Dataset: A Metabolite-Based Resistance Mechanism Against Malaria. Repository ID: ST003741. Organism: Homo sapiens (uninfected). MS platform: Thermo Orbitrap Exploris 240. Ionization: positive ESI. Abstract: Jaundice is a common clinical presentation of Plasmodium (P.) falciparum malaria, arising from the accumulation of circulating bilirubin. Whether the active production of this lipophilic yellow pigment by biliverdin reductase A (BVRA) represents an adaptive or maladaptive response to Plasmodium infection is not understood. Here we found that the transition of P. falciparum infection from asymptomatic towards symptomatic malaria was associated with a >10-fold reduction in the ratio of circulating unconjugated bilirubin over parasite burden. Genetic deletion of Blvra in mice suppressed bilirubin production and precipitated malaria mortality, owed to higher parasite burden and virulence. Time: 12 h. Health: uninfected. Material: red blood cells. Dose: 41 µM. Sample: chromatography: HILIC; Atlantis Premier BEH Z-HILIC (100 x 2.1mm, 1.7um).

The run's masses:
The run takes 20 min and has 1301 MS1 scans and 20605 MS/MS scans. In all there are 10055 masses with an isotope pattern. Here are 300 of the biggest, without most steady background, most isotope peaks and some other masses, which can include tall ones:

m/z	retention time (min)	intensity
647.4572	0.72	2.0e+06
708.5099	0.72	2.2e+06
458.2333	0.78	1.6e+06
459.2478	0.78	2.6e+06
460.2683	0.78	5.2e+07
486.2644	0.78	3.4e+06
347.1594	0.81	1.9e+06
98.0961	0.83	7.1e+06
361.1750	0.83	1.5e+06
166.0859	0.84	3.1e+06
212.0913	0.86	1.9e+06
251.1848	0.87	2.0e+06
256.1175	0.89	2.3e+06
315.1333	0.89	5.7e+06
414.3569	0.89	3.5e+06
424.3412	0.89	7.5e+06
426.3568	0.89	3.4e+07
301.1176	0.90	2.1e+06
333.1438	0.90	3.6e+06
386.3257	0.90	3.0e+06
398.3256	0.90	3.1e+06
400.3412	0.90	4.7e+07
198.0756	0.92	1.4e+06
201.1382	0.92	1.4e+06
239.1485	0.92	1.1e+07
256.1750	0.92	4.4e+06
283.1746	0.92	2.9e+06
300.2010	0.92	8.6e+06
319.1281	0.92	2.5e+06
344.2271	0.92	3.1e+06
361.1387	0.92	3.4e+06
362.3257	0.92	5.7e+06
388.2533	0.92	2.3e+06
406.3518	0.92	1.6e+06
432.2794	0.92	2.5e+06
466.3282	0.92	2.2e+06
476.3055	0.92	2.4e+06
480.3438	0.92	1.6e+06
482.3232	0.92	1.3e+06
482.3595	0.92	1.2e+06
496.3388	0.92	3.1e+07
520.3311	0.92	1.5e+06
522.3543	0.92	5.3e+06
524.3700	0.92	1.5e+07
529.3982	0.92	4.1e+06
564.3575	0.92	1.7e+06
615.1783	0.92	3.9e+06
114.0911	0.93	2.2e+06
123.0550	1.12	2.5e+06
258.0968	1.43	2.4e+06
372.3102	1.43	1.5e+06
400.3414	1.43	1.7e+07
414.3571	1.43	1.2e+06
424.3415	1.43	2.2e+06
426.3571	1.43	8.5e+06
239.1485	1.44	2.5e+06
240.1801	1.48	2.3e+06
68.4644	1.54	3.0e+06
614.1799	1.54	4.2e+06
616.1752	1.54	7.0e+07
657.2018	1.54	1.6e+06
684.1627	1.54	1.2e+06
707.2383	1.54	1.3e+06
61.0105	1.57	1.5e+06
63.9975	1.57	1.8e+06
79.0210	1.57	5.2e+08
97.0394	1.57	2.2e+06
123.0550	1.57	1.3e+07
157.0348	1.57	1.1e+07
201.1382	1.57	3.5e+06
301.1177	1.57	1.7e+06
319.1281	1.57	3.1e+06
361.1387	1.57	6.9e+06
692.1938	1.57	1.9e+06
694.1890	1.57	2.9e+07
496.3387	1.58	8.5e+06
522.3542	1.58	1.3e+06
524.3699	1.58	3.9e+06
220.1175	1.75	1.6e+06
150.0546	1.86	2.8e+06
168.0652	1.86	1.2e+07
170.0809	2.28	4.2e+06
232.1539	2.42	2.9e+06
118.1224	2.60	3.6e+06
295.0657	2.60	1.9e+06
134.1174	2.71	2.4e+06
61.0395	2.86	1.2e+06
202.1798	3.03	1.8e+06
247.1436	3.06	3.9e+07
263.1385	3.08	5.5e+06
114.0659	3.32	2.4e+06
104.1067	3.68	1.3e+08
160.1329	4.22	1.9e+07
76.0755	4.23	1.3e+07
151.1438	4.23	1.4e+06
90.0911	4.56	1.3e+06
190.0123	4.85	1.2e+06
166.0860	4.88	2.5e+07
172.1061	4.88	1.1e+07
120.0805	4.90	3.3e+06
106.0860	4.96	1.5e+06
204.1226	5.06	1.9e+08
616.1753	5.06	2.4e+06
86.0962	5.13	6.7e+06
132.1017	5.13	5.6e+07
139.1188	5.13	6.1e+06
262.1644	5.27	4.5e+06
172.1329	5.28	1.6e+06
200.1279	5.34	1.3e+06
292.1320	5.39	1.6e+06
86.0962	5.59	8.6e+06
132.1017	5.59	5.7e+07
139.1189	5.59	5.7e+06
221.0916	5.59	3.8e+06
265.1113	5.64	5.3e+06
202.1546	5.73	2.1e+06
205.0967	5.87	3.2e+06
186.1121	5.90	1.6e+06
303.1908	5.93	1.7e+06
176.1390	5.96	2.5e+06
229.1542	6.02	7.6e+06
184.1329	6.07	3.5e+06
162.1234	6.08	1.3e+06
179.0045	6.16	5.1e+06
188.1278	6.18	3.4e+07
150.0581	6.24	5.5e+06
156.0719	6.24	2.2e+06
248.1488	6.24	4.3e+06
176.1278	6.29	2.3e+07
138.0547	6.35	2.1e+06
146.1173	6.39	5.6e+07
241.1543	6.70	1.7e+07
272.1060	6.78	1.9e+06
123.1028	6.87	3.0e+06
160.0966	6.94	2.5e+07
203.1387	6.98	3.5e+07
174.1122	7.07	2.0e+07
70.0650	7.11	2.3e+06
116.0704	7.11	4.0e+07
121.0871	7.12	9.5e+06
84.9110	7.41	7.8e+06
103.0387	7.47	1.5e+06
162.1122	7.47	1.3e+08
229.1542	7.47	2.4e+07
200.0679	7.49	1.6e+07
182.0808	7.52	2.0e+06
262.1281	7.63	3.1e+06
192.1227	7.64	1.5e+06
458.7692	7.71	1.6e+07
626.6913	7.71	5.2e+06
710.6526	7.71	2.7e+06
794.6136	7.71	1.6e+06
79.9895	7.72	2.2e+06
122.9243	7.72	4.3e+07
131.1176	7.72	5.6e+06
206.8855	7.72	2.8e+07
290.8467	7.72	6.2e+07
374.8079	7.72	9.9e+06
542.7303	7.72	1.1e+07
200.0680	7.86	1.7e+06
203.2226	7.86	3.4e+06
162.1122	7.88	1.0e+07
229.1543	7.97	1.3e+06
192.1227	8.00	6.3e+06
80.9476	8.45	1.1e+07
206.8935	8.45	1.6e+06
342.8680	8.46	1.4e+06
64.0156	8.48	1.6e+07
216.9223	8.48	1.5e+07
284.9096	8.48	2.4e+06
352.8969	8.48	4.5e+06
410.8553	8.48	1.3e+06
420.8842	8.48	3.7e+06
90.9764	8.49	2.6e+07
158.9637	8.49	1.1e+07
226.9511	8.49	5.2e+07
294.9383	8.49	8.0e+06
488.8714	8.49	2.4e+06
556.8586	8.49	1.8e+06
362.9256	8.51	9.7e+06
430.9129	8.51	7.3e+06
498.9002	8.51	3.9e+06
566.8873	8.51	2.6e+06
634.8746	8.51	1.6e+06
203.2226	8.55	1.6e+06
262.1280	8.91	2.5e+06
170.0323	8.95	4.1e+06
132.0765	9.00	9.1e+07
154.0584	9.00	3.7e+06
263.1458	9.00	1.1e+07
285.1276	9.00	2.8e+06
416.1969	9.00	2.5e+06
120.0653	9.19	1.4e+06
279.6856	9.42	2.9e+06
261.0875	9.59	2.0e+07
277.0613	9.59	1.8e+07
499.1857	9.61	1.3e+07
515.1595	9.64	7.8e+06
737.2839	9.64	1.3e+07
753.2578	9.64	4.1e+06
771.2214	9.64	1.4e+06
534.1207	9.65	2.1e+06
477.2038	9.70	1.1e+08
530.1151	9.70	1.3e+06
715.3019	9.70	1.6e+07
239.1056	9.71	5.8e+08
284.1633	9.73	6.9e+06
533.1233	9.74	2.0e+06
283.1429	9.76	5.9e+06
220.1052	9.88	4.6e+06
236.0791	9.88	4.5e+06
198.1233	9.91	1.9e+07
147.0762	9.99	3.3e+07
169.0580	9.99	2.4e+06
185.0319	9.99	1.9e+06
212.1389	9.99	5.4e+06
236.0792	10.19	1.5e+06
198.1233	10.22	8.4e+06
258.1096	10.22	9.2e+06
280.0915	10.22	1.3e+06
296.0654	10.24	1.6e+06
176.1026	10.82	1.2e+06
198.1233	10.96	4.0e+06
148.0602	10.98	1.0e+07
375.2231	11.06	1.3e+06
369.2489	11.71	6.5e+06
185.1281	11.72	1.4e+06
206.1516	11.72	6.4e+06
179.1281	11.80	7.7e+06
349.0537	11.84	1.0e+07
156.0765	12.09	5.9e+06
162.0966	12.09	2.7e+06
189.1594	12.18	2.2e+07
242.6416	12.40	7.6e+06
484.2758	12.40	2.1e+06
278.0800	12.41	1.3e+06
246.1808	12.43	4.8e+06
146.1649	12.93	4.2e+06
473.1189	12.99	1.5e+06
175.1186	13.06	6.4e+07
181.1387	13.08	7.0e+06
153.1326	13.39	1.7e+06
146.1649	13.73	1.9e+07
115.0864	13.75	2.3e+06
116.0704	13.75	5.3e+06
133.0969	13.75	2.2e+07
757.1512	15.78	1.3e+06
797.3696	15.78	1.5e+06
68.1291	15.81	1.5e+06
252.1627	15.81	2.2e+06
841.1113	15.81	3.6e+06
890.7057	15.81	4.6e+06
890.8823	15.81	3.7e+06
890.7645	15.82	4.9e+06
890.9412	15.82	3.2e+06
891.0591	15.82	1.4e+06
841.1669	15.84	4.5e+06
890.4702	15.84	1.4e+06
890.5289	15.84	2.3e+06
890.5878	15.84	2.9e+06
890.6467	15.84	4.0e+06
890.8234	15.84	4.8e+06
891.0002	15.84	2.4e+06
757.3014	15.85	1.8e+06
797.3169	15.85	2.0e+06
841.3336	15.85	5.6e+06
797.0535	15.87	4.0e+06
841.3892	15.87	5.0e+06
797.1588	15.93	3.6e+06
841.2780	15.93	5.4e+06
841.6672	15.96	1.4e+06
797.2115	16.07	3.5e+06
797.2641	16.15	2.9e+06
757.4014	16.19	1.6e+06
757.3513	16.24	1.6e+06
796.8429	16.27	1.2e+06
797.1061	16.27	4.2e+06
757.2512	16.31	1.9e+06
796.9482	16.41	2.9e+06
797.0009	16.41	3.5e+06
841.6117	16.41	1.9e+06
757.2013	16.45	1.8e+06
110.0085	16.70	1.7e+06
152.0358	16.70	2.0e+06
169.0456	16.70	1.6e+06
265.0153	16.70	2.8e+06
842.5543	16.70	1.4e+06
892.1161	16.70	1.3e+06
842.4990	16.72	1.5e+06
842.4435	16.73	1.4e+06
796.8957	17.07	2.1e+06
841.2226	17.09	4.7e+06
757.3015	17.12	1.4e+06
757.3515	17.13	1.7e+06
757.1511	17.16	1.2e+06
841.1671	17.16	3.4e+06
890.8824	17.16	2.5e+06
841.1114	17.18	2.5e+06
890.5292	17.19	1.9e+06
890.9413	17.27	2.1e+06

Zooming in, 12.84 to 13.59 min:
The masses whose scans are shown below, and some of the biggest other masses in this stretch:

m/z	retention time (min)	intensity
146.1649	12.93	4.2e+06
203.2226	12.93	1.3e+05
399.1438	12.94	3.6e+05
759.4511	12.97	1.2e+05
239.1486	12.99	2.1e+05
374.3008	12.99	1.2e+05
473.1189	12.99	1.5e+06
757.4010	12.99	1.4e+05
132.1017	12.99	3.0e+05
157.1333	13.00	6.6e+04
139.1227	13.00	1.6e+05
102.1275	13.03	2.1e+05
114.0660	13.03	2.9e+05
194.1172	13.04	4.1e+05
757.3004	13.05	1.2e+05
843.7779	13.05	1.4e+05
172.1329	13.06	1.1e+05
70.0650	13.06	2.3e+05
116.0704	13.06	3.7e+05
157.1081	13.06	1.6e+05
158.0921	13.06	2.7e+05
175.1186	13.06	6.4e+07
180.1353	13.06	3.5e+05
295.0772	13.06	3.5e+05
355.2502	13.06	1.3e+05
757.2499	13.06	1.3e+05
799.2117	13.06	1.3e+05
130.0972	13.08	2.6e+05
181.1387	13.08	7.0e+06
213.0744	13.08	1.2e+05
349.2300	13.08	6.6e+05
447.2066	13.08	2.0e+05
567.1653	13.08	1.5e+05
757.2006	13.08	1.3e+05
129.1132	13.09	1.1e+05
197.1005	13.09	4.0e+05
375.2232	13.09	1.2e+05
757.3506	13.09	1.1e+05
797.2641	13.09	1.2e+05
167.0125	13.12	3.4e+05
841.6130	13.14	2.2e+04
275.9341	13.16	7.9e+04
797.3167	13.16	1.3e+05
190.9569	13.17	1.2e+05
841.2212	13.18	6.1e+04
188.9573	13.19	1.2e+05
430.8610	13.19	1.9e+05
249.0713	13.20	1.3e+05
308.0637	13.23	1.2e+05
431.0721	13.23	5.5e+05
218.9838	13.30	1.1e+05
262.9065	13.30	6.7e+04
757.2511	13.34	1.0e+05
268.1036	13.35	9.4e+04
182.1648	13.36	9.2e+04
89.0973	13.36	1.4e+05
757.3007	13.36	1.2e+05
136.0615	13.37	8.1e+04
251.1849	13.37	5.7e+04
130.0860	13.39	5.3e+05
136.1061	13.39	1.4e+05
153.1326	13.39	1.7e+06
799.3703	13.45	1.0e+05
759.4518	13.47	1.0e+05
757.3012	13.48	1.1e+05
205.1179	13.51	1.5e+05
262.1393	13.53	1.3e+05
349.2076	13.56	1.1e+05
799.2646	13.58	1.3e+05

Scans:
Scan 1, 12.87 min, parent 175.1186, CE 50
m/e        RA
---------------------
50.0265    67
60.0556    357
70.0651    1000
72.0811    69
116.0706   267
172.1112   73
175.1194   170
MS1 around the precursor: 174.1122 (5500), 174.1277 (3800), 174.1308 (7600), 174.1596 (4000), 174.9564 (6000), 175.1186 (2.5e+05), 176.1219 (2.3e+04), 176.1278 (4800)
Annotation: [M+H]+ of C6H14N4O2; best candidate, uncertain: Arginine, NC(N)=NCCCC(N)C(=O)O. Likely class: Carboxylic acids and derivatives.
Peaks: 70.0651 C4H8N+ | 72.0811 C4H10N+ | 116.0706 C5H10NO2+ | 175.1194 precursor
Possible structures for C6H14N4O2 [M+H]+ (probability): Arginine, NC(N)=NCCCC(N)C(=O)O, p=0.67 | not listed, p=0.33

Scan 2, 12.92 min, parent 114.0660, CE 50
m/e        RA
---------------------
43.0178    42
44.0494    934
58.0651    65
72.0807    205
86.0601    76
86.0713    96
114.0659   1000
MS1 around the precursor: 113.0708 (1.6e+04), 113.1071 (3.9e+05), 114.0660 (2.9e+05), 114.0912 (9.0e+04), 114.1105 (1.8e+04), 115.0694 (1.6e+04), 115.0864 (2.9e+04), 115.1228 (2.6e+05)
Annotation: Likely Creatinine, CN1CC(=O)NC1=N (C4H7N3O, [M+H]+). Likely class: Carboxylic acids and derivatives.
Peaks: 43.0178 C2H3O+ | 44.0494 C2H6N+ | 58.0651 C3H8N+ | 86.0713 C3H8N3+ | 114.0659 precursor
Possible structures for C4H7N3O [M+H]+ (probability): Creatinine, CN1CC(=O)NC1=N, p=0.87 | not listed, p=0.13

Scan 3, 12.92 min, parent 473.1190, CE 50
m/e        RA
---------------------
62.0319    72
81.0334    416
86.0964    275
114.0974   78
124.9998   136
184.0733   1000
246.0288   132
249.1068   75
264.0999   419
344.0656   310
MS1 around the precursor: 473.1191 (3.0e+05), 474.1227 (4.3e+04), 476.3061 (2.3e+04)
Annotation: Likely formula C14H26N4O10P2 ([M+H]+, ion C14H27N4O10P2+). Likely class: Organooxygen compounds.
Peaks: 81.0334 C5H5O+ | 86.0964 C5H12N+ | 124.9998 C2H6O4P+ | 184.0733 C5H15NO4P+ | 264.0999 C10H19NO5P+ | 344.0656 C10H20NO8P2+
Possible structures for C14H26N4O10P2 [M+H]+ (probability): C[N+](C)(C)CCOP(=O)(O)OP(=O)([O-])OCC1OC(n2ccc(N)nc2=O)CC1O, p=0.31 | not listed, p=0.69

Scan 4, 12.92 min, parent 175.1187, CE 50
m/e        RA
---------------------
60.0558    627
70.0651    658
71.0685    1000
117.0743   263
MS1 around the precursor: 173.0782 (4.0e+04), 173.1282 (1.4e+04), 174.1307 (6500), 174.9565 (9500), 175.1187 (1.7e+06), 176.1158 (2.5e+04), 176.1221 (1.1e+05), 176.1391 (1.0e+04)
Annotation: Composition C6H15N4O2+; not identified further. Likely class: Carboxylic acids and derivatives.
Peaks: 70.0651 C4H8N+

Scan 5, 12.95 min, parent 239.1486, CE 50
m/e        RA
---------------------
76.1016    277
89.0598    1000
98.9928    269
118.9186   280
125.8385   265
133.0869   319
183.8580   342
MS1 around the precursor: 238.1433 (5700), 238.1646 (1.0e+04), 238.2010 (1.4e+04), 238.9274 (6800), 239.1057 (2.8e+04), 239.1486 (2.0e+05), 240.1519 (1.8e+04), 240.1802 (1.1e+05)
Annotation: [M+H]+ of C10H22O6; best candidate, uncertain: pentaethylene glycol, OCCOCCOCCOCCOCCO. Much of the strong signal is not assigned to this ion.

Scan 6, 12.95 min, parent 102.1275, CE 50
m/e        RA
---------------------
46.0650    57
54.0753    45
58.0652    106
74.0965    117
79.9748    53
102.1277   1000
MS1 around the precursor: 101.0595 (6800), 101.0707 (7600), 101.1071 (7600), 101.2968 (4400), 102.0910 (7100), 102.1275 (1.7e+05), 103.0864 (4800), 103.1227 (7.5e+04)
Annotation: Likely formula C6H15N ([M+H]+, ion C6H16N+). Likely class: Organonitrogen compounds.
Peaks: 46.0650 C2H8N+ | 58.0652 C3H8N+ | 74.0965 C4H12N+ | 102.1277 precursor
Possible structures for C6H15N [M+H]+ (probability): Triethylamine, CCN(CC)CC, p=0.41 | hexylamine, CCCCCCN, p=0.26 | methanidyl(pentan-2-yl)azanium, [CH2-][NH2+]C(C)CCC, p=0.06 | not listed, p=0.27

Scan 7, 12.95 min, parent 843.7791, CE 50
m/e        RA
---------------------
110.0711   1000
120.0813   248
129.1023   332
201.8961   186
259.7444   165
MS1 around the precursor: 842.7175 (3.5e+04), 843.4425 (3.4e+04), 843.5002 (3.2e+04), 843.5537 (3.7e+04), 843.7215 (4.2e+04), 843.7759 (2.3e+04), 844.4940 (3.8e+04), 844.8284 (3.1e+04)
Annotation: By mass alone: 129.1023 C6H13N2O+, 110.0711 C5H8N3+. Often a marker: 110.0711 (histidine immonium); isomers are possible. No confident formula. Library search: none. The spectrum may be mixed.

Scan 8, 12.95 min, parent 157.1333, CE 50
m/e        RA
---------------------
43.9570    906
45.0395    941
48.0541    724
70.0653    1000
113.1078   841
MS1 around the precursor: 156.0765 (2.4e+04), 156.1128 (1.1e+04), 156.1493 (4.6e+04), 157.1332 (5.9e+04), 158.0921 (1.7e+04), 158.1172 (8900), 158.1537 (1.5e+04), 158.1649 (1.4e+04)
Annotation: Likely formula C8H16N2O ([M+H]+, ion C8H17N2O+). Much of the strong signal is not assigned to this ion.

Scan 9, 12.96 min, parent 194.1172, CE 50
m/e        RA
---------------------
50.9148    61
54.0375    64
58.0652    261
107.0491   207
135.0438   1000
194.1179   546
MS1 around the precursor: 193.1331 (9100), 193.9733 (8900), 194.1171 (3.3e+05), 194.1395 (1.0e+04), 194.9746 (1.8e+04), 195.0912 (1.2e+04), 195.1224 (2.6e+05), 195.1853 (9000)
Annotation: Precursor loses C3H9N to 135.0438. By mass alone: 107.0491 C7H7O+, 58.0652 C3H8N+. No confident formula. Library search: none.

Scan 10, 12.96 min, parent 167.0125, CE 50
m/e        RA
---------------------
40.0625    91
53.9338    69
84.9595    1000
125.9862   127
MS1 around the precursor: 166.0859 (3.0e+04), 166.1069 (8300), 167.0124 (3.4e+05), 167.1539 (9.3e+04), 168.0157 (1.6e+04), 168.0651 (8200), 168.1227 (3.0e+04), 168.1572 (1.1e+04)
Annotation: Likely inorganic or metal-containing ion.

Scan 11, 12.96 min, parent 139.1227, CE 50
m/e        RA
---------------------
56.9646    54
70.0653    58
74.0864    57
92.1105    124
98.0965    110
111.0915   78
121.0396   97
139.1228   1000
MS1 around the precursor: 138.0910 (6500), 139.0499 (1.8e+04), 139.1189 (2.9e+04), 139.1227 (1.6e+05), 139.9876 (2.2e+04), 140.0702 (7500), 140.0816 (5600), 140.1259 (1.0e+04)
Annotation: Composition C8H15N2+; not identified further.

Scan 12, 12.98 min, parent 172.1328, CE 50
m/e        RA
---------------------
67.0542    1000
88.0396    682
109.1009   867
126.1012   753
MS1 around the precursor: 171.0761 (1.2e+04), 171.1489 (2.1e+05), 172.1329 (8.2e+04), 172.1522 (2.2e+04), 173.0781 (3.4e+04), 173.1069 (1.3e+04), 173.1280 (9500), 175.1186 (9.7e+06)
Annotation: Likely formula C9H17NO2 ([M+H]+, ion C9H18NO2+).
Peaks: 67.0542 C5H7+ | 88.0396 C3H6NO2+ | 109.1009 C8H13+
Possible structures for C9H17NO2 [M+H]+ (probability): 1-Amino-4-ethylcyclohexanecarboxylic acid, CCC1CCC(N)(C(=O)O)CC1, p=0.29 | not listed, p=0.71

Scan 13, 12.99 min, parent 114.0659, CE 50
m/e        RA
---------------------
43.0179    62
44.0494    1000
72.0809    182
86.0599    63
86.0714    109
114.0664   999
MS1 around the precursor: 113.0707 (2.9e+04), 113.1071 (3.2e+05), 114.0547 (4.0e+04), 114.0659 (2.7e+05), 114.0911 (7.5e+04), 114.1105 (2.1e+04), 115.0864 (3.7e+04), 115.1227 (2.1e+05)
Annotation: Likely Creatinine, CN1CC(=O)NC1=N (C4H7N3O, [M+H]+). Likely class: Carboxylic acids and derivatives.
Peaks: 43.0179 C2H3O+ | 44.0494 C2H6N+ | 86.0714 C3H8N3+ | 114.0664 precursor
Possible structures for C4H7N3O [M+H]+ (probability): Creatinine, CN1CC(=O)NC1=N, p=0.87 | not listed, p=0.13

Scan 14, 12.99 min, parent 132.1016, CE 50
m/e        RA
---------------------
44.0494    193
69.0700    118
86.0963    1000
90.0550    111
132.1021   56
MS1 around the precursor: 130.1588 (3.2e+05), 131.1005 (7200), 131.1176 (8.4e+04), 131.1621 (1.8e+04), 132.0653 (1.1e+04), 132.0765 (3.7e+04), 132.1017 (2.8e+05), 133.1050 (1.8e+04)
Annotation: Tentatively Leucine, CC(C)CC(N)C(=O)O or a related isomer (C6H13NO2, [M+H]+). Likely class: Carboxylic acids and derivatives.
Peaks: 44.0494 C2H6N+ | 69.0700 C5H9+ | 86.0963 C5H12N+ | 90.0550 C3H8NO2+ | 132.1021 precursor
Possible structures for C6H13NO2 [M+H]+ (probability): Leucine, CC(C)CC(N)C(=O)O, p=0.29 | Isoleucine, CCC(C)C(N)C(=O)O, p=0.10 | not listed, p=0.61

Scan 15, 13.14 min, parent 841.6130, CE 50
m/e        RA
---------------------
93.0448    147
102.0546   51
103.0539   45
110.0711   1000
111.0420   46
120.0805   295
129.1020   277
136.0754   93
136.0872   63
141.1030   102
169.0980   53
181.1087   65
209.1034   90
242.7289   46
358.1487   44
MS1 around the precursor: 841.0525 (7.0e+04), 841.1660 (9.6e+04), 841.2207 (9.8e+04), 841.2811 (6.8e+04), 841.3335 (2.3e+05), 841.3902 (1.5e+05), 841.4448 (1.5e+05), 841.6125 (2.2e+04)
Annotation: By mass alone: 136.0872 C7H10N3+, 136.0754 C8H10NO+, 129.1020 C6H13N2O+, 120.0805 C8H10N+, 110.0711 C5H8N3+, 102.0546 C4H8NO2+, 93.0448 C5H5N2+. Often a marker: 120.0805 (phenylalanine immonium), 110.0711 (histidine immonium); isomers are possible. No confident formula. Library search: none. The spectrum may be mixed.

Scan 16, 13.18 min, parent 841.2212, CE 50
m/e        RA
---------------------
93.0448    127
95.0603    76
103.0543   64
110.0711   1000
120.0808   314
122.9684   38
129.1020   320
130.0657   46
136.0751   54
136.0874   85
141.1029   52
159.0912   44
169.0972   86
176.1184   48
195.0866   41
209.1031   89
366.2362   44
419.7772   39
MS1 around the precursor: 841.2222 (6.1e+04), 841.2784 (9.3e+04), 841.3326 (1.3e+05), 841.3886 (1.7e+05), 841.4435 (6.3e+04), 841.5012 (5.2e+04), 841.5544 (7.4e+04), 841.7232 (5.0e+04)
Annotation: By mass alone: 169.0972 C8H13N2O2+, 136.0751 C8H10NO+, 129.1020 C6H13N2O+, 120.0808 C8H10N+, 110.0711 C5H8N3+, 103.0543 C8H7+, 95.0603 C5H7N2+, 93.0448 C5H5N2+. Often a marker: 120.0808 (phenylalanine immonium), 110.0711 (histidine immonium); isomers are possible. No confident formula. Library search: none. The spectrum may be mixed.

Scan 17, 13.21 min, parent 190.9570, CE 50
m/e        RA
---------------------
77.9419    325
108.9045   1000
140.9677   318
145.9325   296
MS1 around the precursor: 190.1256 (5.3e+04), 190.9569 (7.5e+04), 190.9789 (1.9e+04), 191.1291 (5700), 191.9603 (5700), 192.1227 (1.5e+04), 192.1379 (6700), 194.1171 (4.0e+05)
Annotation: Likely inorganic or metal-containing ion.

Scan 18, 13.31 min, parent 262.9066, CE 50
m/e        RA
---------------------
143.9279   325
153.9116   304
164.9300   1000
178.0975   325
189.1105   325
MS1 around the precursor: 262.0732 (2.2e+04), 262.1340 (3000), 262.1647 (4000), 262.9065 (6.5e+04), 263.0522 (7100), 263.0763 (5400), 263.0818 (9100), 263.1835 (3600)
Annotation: Likely inorganic or metal-containing ion.

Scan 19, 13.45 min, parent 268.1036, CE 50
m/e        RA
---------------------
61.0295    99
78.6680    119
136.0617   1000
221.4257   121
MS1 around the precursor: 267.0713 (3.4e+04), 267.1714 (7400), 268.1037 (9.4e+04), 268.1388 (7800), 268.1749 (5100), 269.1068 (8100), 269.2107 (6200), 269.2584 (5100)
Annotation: Composition C10H14N5O4+; not identified further. A better scan would help confirm this.
Peaks: 136.0617 C5H6N5+
Possible structures for C10H13N5O4 [M+H]+ (probability): 2-(hydroxymethyl)-5-(2-imino-1H-purin-9-yl)oxolane-3,4-diol, N=c1nc2c(c[nH]1)ncn2C1OC(CO)C(O)C1O, p=0.14 | Adenosine, Nc1ncnc2c1ncn2C1OC(CO)C(O)C1O, p=0.05 | Nc1nncc2c1ncn2C1OC(CO)C(O)C1O, p=0.04 | not listed, p=0.77

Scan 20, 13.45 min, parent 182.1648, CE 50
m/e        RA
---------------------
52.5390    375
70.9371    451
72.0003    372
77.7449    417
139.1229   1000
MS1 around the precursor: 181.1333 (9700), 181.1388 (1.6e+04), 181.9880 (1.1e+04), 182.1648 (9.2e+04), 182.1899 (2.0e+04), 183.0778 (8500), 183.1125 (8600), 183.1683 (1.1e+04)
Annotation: Composition C10H20N3+; not identified further.

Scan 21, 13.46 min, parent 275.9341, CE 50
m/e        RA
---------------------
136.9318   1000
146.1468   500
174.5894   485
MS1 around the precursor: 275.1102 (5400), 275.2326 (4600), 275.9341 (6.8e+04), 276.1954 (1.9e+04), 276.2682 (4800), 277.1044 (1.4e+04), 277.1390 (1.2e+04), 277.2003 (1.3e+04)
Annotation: Likely inorganic or metal-containing ion. A better scan would help confirm this.

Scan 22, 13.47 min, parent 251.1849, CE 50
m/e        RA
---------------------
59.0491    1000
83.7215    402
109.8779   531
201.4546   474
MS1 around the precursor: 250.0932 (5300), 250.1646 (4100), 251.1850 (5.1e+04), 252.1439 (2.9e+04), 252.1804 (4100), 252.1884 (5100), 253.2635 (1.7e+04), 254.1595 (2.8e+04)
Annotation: Composition C12H27O5+; not identified further. A better scan would help confirm this. Much of the strong signal is not assigned to this ion.

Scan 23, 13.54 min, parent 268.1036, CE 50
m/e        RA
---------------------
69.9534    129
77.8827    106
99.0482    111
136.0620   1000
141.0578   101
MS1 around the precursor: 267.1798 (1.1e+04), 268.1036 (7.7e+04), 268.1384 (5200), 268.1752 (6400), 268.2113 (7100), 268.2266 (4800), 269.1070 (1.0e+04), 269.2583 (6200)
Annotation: Tentative composition C10H14N5O4+.
Peaks: 136.0620 C5H6N5+
Possible structures for C10H13N5O4 [M+H]+ (probability): 2-(hydroxymethyl)-5-(2-imino-1H-purin-9-yl)oxolane-3,4-diol, N=c1nc2c(c[nH]1)ncn2C1OC(CO)C(O)C1O, p=0.15 | Adenosine, Nc1ncnc2c1ncn2C1OC(CO)C(O)C1O, p=0.04 | not listed, p=0.81

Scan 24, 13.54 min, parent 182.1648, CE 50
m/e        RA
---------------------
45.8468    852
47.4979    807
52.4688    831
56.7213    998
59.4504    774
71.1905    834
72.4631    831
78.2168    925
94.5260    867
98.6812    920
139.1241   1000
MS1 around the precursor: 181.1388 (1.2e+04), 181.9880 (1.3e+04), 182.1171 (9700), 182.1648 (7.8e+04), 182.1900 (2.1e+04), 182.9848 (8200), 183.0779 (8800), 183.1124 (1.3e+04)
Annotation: Composition C10H20N3+; not identified further. A better scan would help confirm this. Much of the strong signal is not assigned to this ion.

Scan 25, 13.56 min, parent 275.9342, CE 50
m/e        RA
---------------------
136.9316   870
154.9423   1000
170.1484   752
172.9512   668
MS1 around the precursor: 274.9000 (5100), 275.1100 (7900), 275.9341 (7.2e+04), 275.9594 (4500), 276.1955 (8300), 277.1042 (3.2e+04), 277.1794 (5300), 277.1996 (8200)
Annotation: Likely inorganic or metal-containing ion.

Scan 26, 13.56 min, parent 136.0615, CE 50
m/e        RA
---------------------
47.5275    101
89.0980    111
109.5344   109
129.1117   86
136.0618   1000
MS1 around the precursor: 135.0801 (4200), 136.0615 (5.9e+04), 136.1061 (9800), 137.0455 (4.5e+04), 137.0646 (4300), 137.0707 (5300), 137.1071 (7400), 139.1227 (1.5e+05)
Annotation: Composition C5H6N5+; not identified further. A better scan would help confirm this.

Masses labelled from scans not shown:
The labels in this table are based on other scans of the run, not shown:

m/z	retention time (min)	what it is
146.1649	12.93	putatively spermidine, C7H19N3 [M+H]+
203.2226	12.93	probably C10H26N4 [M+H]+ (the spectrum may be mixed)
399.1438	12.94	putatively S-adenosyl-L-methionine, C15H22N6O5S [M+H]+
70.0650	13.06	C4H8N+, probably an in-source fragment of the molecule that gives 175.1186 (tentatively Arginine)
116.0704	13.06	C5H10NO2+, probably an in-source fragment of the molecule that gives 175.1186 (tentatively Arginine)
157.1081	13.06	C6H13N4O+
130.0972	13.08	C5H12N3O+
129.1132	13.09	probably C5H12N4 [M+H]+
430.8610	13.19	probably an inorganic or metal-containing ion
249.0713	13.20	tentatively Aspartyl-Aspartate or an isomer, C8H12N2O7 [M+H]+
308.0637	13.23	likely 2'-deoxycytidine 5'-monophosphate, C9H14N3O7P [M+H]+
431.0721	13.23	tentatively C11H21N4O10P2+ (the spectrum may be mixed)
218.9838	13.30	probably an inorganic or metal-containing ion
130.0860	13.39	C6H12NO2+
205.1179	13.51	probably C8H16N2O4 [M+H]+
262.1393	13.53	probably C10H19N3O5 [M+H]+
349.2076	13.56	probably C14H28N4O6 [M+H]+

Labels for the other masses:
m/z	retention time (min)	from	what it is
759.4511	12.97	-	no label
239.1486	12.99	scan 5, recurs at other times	tentatively pentaethylene glycol, C10H22O6 [M+H]+ (the spectrum may be mixed), usually a lab contaminant (perhaps background, or a peak's tail)
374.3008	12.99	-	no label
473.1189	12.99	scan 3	probably C14H26N4O10P2 [M+H]+
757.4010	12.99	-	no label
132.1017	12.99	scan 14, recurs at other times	tentatively Leucine or an isomer, C6H13NO2 [M+H]+ (perhaps background, or a peak's tail)
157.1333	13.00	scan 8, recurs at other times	probably C8H16N2O [M+H]+ (the spectrum may be mixed) (perhaps background, or a peak's tail)
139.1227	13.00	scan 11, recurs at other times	probably C8H15N2+ (perhaps background, or a peak's tail)
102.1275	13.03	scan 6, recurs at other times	probably C6H15N [M+H]+ (perhaps background, or a peak's tail)
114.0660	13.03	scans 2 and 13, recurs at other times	likely Creatinine, C4H7N3O [M+H]+ (perhaps background, or a peak's tail)
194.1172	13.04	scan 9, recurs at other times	no label (perhaps background, or a peak's tail)
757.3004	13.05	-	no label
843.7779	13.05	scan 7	no label
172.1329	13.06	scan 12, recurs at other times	probably C9H17NO2 [M+H]+ (perhaps background, or a peak's tail)
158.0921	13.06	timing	probably [M+H-NH3]+ of the molecule that gives 175.1186 (tentatively Arginine)
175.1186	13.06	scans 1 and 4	tentatively Arginine, C6H14N4O2 [M+H]+
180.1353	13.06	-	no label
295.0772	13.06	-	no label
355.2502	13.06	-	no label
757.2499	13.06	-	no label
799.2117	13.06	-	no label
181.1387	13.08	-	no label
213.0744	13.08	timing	probably [M+K]+ of the molecule that gives 175.1186 (tentatively Arginine)
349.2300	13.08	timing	probably [2M+H]+ of the molecule that gives 175.1186 (tentatively Arginine)
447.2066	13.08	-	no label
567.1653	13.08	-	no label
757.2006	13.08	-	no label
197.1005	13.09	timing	probably [M+Na]+ of the molecule that gives 175.1186 (tentatively Arginine)
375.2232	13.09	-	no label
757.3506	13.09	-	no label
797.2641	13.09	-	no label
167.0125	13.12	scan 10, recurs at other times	probably an inorganic or metal-containing ion (perhaps background, or a peak's tail)
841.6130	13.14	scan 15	no label
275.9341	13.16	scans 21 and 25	probably an inorganic or metal-containing ion
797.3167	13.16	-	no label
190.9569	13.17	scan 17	probably an inorganic or metal-containing ion
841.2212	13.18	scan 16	no label
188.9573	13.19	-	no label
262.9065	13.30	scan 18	probably an inorganic or metal-containing ion
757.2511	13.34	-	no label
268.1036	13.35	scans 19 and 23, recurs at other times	probably C10H14N5O4+ (perhaps background, or a peak's tail)
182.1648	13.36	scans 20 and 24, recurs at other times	probably C10H20N3+ (perhaps background, or a peak's tail)
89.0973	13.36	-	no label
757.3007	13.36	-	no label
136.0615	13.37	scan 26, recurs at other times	probably C5H6N5+ (perhaps background, or a peak's tail)
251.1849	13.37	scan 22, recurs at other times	probably C12H27O5+ (the spectrum may be mixed) (perhaps background, or a peak's tail)
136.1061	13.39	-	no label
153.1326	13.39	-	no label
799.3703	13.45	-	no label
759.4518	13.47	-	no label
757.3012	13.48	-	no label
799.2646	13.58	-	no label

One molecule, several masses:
- At 13.06 min, 7 masses probably come from one molecule, tentatively Arginine (C6H14N4O2): 175.1186 [M+H]+, 197.1005 [M+Na]+, 213.0744 [M+K]+, 349.2300 [2M+H]+, 158.0921 [M+H-NH3]+, 70.0650 fragment and 116.0704 fragment.